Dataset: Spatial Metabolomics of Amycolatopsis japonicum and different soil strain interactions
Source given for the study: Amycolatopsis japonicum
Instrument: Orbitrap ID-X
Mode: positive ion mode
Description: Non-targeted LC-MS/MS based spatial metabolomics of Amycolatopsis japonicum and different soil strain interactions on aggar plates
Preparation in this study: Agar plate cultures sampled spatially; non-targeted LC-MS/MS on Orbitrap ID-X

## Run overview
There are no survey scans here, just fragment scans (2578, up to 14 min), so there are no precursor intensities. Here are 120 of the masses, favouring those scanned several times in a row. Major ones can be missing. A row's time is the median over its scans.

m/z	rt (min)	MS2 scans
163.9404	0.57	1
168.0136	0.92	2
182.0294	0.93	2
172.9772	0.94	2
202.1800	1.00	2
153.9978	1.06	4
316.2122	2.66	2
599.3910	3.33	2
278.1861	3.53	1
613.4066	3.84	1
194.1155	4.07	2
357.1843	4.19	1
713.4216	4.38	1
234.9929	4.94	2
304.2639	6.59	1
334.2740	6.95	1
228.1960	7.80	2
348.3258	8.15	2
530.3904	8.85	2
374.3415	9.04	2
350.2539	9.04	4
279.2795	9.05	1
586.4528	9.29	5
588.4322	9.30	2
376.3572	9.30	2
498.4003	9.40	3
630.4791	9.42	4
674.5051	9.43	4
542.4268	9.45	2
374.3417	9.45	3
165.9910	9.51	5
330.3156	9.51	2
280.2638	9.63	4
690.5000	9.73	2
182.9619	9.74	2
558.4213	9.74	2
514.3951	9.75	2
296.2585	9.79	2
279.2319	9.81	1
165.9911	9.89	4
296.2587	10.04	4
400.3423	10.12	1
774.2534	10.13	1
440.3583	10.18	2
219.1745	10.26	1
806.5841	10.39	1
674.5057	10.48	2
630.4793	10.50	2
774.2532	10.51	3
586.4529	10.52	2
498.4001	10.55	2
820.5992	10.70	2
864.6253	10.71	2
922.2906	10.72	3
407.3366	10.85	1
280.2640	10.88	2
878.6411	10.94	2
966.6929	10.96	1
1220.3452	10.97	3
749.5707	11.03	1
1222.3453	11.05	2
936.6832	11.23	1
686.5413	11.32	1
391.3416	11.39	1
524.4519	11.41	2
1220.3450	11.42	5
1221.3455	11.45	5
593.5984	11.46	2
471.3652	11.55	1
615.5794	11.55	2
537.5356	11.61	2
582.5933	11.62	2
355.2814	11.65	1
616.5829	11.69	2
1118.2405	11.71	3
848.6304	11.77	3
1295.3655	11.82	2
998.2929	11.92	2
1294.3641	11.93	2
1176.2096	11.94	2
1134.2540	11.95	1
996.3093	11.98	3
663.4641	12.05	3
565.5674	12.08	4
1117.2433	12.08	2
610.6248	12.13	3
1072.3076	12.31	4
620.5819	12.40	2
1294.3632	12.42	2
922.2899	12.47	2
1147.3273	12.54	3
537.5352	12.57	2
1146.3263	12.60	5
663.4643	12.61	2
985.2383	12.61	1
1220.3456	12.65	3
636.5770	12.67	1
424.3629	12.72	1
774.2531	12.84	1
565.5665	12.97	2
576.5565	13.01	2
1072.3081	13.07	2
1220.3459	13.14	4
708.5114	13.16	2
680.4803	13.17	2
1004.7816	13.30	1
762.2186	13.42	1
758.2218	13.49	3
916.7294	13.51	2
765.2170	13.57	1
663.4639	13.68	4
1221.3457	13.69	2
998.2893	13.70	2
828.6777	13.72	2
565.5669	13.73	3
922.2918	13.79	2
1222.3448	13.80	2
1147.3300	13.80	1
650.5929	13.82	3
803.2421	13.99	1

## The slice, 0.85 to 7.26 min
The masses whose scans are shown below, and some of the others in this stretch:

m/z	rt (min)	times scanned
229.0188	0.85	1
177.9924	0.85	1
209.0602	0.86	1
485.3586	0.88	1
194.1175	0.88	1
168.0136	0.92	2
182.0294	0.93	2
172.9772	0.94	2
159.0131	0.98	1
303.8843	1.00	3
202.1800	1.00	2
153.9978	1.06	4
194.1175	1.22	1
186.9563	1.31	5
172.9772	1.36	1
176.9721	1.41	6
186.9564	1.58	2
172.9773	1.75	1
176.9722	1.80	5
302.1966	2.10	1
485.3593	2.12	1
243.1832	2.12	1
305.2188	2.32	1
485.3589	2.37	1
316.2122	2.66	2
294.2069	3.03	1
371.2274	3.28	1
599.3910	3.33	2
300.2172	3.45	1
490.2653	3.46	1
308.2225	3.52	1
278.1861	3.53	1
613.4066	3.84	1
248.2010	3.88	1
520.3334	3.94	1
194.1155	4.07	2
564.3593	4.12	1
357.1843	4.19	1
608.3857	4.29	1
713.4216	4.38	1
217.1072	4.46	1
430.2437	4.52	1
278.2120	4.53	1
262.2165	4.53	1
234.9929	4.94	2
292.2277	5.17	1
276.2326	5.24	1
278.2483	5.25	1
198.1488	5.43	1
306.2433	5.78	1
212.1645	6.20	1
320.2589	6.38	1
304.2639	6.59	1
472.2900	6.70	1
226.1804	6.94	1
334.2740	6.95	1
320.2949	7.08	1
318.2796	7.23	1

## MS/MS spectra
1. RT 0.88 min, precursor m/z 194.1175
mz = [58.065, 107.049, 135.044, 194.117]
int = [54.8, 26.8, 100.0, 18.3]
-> [M]+ of C11H16NO2; best candidate, uncertain: (4-carboxyphenyl)methyl-trimethylazanium, C[N+](C)(C)Cc1ccc(C(=O)O)cc1.
Chance of each structure for C11H16NO2 [M]+:
- (4-carboxyphenyl)methyl-trimethylazanium, C[N+](C)(C)Cc1ccc(C(=O)O)cc1 (0.57)
- (3-carboxyphenyl)methyl-trimethylazanium, C[N+](C)(C)Cc1cccc(C(=O)O)c1 (0.06)
- other (0.37)
Annotated peaks:
- 58.065 C3H8N+
- 107.049 C7H7O+
- 135.044 C8H7O2+
- 194.117 C11H16NO2+ precursor

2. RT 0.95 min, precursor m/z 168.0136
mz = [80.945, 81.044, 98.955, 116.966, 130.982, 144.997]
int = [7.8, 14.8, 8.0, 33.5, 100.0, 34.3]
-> Likely inorganic or metal-containing ion.

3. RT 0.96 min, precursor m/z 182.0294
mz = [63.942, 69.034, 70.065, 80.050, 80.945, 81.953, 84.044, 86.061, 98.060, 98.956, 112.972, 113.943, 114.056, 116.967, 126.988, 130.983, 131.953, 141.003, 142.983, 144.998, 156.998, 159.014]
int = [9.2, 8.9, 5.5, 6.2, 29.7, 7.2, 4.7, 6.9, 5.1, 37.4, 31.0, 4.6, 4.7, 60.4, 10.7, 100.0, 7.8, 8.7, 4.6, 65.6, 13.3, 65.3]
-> Likely inorganic or metal-containing ion.

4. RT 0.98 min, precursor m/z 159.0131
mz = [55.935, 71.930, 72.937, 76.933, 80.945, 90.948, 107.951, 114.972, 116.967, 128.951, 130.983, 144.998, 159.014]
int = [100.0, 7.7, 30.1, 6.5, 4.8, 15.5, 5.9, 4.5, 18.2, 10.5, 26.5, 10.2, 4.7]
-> Likely inorganic or metal-containing ion.

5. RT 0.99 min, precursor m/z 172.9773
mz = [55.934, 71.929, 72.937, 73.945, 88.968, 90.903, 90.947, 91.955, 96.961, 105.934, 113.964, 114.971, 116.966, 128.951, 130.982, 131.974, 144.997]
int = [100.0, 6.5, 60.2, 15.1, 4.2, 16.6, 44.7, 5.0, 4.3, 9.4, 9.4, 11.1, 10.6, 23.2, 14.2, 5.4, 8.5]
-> Likely inorganic or metal-containing ion.

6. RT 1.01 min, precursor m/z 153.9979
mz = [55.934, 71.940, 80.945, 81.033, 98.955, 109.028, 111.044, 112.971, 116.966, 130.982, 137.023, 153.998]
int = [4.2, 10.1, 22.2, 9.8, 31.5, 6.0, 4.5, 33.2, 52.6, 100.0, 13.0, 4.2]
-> Likely inorganic or metal-containing ion.

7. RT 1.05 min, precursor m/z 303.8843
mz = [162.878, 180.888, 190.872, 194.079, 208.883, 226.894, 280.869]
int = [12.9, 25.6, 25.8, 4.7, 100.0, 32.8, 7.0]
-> Likely inorganic or metal-containing ion.

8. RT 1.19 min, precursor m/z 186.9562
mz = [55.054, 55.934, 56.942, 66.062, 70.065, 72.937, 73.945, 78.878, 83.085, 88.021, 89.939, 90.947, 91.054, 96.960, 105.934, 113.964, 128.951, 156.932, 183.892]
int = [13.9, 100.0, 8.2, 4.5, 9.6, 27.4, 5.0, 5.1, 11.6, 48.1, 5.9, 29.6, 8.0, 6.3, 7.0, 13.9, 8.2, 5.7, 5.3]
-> Likely inorganic or metal-containing ion.

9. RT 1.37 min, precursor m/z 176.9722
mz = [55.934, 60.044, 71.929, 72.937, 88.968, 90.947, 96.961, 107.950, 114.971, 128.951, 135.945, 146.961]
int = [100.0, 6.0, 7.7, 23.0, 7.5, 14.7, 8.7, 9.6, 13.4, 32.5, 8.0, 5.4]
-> Likely inorganic or metal-containing ion.

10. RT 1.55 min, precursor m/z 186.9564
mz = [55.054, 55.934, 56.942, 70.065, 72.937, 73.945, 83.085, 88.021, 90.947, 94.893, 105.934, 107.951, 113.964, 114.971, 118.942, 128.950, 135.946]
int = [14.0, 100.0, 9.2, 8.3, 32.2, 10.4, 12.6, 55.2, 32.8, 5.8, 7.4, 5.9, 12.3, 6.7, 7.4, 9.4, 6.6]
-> Likely inorganic or metal-containing ion.

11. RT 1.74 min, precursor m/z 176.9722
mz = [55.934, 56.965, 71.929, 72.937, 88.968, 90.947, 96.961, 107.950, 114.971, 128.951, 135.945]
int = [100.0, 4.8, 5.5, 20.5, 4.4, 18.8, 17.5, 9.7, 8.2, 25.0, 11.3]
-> Likely inorganic or metal-containing ion.

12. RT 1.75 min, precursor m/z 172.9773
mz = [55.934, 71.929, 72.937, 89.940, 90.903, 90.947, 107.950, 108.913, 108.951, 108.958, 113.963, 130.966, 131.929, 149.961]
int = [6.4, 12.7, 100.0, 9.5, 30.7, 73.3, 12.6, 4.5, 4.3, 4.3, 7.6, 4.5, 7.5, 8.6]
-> Likely inorganic or metal-containing ion.

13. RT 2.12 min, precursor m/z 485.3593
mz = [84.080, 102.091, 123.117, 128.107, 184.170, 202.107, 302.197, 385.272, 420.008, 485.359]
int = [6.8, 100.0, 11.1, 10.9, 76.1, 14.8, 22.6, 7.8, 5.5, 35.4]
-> [M+H]+ of C26H48N2O6; a weak lead is CC1(C)CC(OC(=O)CCC(=O)OC2CC(C)(C)N(CCO)C(C)(C)C2)CC(C)(C)N1CCO or something close to it.
Chance of each structure for C26H48N2O6 [M+H]+:
- CC1(C)CC(OC(=O)CCC(=O)OC2CC(C)(C)N(CCO)C(C)(C)C2)CC(C)(C)N1CCO (0.31)
- CCON1C(C)(C)CC(OC(=O)CCC(=O)OC2CC(C)(C)N(OCC)C(C)(C)C2)CC1(C)C (0.05)
- other (0.64)
Annotated peaks:
- 84.080 C5H10N+
- 102.091 C5H12NO+
- 123.117 C9H15+
- 128.107 C7H14NO+
- 184.170 C11H22NO+
- 202.107 C9H16NO4+
- 385.272 C25H37O3+
- 485.359 C26H49N2O6+ precursor

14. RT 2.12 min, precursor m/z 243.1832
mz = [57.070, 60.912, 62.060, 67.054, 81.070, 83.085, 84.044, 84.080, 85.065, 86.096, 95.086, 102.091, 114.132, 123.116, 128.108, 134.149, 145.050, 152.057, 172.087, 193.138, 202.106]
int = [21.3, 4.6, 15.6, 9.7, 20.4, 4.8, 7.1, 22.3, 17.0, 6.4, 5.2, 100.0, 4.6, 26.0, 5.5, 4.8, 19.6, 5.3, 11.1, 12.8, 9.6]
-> Small ions: 123.116 C9H15+, 102.091 C5H12NO+, 95.086 C7H11+, 86.096 C5H12N+, 84.080 C5H10N+, 84.044 C4H6NO+, 81.070 C6H9+, 67.054 C5H7+, 57.070 C4H9+.

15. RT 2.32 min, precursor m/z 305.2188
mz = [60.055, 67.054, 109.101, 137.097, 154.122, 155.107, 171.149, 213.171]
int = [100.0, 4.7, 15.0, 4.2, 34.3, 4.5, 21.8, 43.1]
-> Tentative composition C13H29N4O4+. This ion alone may not settle the call.
Annotated peaks:
- 67.054 C5H7+
- 109.101 C8H13+
- 137.097 C9H13O+
- 154.122 C9H16NO+
- 155.107 C9H15O2+
- 171.149 C9H19N2O+
- 213.171 C10H21N4O+

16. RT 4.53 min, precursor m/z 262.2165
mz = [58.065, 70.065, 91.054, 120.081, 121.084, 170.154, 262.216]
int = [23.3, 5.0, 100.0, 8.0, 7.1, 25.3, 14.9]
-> The ion is C17H28NO+. Likely class: Benzene and substituted derivatives.
Annotated peaks:
- 58.065 C3H8N+
- 70.065 C4H8N+
- 91.054 C7H7+
- 120.081 C8H10N+
- 170.154 C10H20NO+
- 262.216 C17H28NO+ precursor

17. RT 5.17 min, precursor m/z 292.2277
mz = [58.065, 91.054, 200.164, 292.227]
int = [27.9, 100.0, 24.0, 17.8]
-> C18H30NO2+; most likely C18H30NO2 as [M]+. No structure assigned. Likely class: Benzene and substituted derivatives.
Chance of each structure for C18H30NO2 [M]+:
- C[N+](C)(CCCCCCCCC(=O)O)Cc1ccccc1 (in silico) (0.13)
- other (0.87)
Annotated peaks:
- 58.065 C3H8N+
- 91.054 C7H7+
- 200.164 C11H22NO2+
- 292.227 C18H30NO2+ precursor

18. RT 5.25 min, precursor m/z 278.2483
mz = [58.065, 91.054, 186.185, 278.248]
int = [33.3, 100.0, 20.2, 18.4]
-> C18H32NO+; most likely C18H31NO as [M+H]+. No structure assigned. Likely class: Benzene and substituted derivatives.
Chance of each structure:
- 10-[benzyl(methyl)amino]decan-1-ol, CN(CCCCCCCCCCO)Cc1ccccc1 as [M+H]+ (0.15)
- benzyl-dimethyl-(octoxymethyl)azanium, CCCCCCCCOC[N+](C)(C)Cc1ccccc1 as [M]+ (0.05)
- other (0.80)
Annotated peaks:
- 58.065 C3H8N+
- 91.054 C7H7+
- 186.185 C11H24NO+
- 278.248 C18H32NO+ precursor

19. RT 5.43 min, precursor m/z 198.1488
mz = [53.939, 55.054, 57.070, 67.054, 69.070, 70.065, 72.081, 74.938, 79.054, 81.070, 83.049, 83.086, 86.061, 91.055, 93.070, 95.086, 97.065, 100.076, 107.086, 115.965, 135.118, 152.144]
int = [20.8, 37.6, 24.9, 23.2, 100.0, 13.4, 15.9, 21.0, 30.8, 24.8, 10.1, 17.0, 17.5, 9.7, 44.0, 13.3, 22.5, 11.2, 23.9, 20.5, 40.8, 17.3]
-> The ion is C11H20NO2+.
Annotated peaks:
- 55.054 C4H7+
- 57.070 C4H9+
- 67.054 C5H7+
- 69.070 C5H9+
- 70.065 C4H8N+
- 72.081 C4H10N+
- 79.054 C6H7+
- 81.070 C6H9+
- 83.049 C5H7O+
- 83.086 C6H11+
- 86.061 C4H8NO+
- 91.055 C7H7+
- 93.070 C7H9+
- 95.086 C7H11+
- 97.065 C6H9O+
- 100.076 C5H10NO+
- 107.086 C8H11+

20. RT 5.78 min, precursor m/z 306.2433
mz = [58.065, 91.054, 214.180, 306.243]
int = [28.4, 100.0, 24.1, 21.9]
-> C19H32NO2+; most likely C19H32NO2 as [M]+. No structure assigned. Likely class: Benzene and substituted derivatives.
Chance of each structure for C19H32NO2 [M]+:
- C[N+](C)(CCCCCCCCCC(=O)O)Cc1ccccc1 (in silico) (0.21)
- other (0.79)
Annotated peaks:
- 58.065 C3H8N+
- 91.054 C7H7+
- 214.180 C12H24NO2+
- 306.243 C19H32NO2+ precursor

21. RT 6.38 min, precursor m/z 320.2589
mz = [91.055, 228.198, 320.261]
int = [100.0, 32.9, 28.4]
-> The ion is C20H34NO2+.
Annotated peaks:
- 91.055 C7H7+
- 320.261 C20H34NO2+ precursor

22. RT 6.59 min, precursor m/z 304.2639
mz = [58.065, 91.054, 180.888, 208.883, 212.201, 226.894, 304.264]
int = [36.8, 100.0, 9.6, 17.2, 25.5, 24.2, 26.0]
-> C20H34NO+; most likely C20H34NO as [M]+. No structure assigned. Likely class: Benzene and substituted derivatives.
Chance of each structure for C20H34NO [M]+:
- CC(=O)CCCCCCCCC[N+](C)(C)Cc1ccccc1 (in silico) (0.22)
- other (0.78)
Annotated peaks:
- 58.065 C3H8N+
- 91.054 C7H7+
- 212.201 C13H26NO+
- 304.264 C20H34NO+ precursor

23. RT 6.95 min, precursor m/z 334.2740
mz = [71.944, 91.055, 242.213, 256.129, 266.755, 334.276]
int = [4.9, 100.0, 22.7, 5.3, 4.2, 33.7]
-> The ion is C21H36NO2+.
Annotated peaks:
- 91.055 C7H7+
- 334.276 C21H36NO2+ precursor

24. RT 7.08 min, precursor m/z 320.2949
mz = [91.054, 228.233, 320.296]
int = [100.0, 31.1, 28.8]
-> The ion is C21H38NO+. Likely class: Benzene and substituted derivatives.
Annotated peaks:
- 91.054 C7H7+
- 320.296 C21H38NO+ precursor

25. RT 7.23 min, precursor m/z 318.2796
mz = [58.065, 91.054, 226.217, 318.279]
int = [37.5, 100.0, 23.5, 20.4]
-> The ion is C21H36NO+. Likely class: Benzene and substituted derivatives.
Annotated peaks:
- 58.065 C3H8N+
- 91.054 C7H7+
- 226.217 C14H28NO+
- 318.279 C21H36NO+ precursor

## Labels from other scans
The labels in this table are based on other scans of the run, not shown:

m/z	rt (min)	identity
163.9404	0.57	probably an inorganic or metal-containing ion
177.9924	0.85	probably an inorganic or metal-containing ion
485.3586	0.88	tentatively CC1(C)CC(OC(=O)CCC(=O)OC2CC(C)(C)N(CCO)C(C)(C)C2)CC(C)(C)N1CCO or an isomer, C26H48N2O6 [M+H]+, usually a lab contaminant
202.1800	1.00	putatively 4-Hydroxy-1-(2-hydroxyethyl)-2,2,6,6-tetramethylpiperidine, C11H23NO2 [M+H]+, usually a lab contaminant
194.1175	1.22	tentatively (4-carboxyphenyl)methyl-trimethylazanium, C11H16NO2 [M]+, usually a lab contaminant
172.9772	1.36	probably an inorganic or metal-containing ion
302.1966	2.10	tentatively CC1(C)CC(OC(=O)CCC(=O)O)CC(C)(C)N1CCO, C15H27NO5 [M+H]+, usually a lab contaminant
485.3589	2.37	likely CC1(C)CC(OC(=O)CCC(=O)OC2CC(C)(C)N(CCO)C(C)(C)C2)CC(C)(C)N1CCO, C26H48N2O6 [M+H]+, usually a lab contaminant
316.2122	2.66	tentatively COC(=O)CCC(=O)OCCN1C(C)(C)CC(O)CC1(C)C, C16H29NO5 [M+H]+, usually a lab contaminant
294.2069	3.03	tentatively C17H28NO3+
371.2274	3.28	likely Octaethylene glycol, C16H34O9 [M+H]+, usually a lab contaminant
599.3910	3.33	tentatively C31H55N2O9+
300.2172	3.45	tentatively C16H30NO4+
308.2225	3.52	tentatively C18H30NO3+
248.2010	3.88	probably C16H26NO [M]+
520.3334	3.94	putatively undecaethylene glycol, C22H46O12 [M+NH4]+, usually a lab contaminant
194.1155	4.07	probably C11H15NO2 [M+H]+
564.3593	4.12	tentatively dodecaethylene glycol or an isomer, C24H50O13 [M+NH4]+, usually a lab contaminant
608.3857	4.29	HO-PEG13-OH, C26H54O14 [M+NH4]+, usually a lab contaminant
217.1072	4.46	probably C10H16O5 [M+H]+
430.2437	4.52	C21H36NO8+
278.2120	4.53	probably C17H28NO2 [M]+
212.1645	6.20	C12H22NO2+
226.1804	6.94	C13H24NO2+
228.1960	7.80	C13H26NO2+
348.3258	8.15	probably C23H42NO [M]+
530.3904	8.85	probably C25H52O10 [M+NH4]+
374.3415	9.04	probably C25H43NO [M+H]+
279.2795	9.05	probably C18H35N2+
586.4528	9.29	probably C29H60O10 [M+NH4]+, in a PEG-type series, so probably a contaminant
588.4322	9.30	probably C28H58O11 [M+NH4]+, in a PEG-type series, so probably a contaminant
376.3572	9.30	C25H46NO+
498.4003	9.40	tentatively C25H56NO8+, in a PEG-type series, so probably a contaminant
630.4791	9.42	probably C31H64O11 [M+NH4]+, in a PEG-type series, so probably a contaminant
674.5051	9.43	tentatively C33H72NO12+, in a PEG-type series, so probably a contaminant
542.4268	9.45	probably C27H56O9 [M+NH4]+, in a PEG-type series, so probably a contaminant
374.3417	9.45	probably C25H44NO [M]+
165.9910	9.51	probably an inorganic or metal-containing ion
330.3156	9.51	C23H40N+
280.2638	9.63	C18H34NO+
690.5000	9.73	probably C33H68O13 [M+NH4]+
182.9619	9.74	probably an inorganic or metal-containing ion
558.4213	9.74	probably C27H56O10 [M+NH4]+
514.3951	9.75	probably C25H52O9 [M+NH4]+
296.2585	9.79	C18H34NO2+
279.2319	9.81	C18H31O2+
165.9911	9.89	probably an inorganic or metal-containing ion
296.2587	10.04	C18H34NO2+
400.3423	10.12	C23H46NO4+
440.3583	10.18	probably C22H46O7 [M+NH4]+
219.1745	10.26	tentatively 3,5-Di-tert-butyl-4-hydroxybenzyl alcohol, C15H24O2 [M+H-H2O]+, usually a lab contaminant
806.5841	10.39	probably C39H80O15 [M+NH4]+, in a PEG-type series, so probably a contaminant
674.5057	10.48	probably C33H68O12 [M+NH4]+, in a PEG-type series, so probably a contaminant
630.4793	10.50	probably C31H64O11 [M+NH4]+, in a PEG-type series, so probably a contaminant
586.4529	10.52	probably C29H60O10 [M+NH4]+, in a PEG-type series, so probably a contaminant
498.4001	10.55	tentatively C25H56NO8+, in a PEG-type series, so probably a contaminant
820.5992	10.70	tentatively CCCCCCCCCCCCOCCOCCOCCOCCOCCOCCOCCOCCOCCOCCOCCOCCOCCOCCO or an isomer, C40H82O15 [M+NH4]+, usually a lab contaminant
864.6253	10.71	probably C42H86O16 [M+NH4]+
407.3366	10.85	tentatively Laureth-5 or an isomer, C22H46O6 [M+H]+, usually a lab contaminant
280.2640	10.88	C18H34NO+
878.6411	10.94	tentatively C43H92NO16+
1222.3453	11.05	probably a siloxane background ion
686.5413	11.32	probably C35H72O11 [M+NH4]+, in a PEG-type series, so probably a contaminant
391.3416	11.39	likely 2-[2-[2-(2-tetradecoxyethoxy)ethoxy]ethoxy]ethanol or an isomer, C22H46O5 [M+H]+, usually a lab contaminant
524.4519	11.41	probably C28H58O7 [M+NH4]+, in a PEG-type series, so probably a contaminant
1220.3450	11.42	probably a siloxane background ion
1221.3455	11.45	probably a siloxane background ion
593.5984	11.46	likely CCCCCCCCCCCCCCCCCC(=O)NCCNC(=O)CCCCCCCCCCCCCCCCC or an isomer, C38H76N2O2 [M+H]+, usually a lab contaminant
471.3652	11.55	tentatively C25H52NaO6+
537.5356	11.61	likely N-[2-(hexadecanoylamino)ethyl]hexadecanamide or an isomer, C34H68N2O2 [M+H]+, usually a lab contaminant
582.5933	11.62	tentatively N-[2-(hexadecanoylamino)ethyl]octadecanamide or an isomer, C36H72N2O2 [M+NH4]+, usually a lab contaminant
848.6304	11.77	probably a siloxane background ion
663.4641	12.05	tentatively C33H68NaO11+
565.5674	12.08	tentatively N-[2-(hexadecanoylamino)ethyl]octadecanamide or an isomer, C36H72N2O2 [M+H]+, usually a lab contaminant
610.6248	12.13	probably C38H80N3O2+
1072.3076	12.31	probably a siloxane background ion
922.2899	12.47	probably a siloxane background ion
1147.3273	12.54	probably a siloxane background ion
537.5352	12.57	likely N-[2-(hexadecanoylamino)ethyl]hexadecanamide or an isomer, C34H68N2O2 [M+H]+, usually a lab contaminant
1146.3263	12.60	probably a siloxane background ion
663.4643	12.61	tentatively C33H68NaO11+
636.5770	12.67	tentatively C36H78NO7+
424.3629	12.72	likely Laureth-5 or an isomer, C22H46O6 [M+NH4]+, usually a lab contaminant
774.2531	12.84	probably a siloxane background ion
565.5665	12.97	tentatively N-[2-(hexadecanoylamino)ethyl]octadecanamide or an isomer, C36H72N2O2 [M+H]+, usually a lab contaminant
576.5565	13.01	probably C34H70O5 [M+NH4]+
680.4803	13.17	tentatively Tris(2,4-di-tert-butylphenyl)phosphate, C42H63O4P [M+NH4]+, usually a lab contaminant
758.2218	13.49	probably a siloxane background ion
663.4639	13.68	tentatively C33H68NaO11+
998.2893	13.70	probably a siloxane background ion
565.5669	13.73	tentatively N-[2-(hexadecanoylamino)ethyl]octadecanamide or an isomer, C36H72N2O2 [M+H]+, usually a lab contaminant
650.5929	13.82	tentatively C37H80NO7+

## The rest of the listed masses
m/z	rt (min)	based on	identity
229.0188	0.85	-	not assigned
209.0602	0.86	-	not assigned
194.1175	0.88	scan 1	tentatively (4-carboxyphenyl)methyl-trimethylazanium, C11H16NO2 [M]+, usually a lab contaminant
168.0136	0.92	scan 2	probably an inorganic or metal-containing ion
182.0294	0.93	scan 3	probably an inorganic or metal-containing ion
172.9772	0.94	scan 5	probably an inorganic or metal-containing ion
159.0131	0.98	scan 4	probably an inorganic or metal-containing ion
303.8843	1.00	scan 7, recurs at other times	probably an inorganic or metal-containing ion (perhaps background, or a peak's tail)
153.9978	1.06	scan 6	probably an inorganic or metal-containing ion
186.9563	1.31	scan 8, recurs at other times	probably an inorganic or metal-containing ion (perhaps background, or a peak's tail)
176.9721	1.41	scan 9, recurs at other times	probably an inorganic or metal-containing ion (perhaps background, or a peak's tail)
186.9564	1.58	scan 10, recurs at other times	probably an inorganic or metal-containing ion (perhaps background, or a peak's tail)
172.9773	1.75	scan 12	probably an inorganic or metal-containing ion
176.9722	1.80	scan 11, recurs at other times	probably an inorganic or metal-containing ion (perhaps background, or a peak's tail)
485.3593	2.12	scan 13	tentatively CC1(C)CC(OC(=O)CCC(=O)OC2CC(C)(C)N(CCO)C(C)(C)C2)CC(C)(C)N1CCO or an isomer, C26H48N2O6 [M+H]+, usually a lab contaminant
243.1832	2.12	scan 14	not assigned
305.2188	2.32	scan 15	tentatively C13H29N4O4+
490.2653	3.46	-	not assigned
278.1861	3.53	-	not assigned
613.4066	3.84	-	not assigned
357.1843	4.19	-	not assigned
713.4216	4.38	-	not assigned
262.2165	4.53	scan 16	C17H28NO+
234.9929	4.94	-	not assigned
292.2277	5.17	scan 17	probably C18H30NO2 [M]+
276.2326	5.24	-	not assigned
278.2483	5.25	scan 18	probably C18H31NO [M+H]+
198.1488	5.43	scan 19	C11H20NO2+
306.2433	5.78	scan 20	probably C19H32NO2 [M]+
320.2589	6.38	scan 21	C20H34NO2+
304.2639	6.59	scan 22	probably C20H34NO [M]+
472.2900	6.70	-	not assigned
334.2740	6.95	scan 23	C21H36NO2+
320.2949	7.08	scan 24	C21H38NO+
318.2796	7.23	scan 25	C21H36NO+
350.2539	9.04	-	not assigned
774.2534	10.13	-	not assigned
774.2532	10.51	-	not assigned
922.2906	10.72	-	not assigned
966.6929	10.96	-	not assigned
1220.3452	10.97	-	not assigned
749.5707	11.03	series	likely an ethoxylated polymer, one of a series 44.026 Da apart in neutral mass
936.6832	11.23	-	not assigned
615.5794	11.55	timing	probably [M+Na]+ of the molecule that gives 593.5984 (C38H76N2O2), usually a lab contaminant
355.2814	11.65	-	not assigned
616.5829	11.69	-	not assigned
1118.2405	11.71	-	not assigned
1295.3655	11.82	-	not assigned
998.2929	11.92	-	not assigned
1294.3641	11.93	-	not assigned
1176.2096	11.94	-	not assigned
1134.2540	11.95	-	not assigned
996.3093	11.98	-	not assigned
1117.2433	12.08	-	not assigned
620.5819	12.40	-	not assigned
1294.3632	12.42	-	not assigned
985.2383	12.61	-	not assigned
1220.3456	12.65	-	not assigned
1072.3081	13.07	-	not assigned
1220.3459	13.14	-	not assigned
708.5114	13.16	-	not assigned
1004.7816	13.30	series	likely an ethoxylated polymer, one of a series 44.026 Da apart in neutral mass
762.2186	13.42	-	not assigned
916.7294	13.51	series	likely an ethoxylated polymer, one of a series 44.026 Da apart in neutral mass
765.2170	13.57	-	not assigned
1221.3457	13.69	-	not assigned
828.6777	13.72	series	likely an ethoxylated polymer, one of a series 44.026 Da apart in neutral mass
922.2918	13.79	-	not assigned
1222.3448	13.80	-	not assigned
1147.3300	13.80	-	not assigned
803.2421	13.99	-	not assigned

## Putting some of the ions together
- At 11.46 min, 2 masses probably come from one molecule, likely CCCCCCCCCCCCCCCCCC(=O)NCCNC(=O)CCCCCCCCCCCCCCCCC or an isomer (C38H76N2O2), usually a lab contaminant: 593.5984 [M+H]+ and 615.5794 [M+Na]+.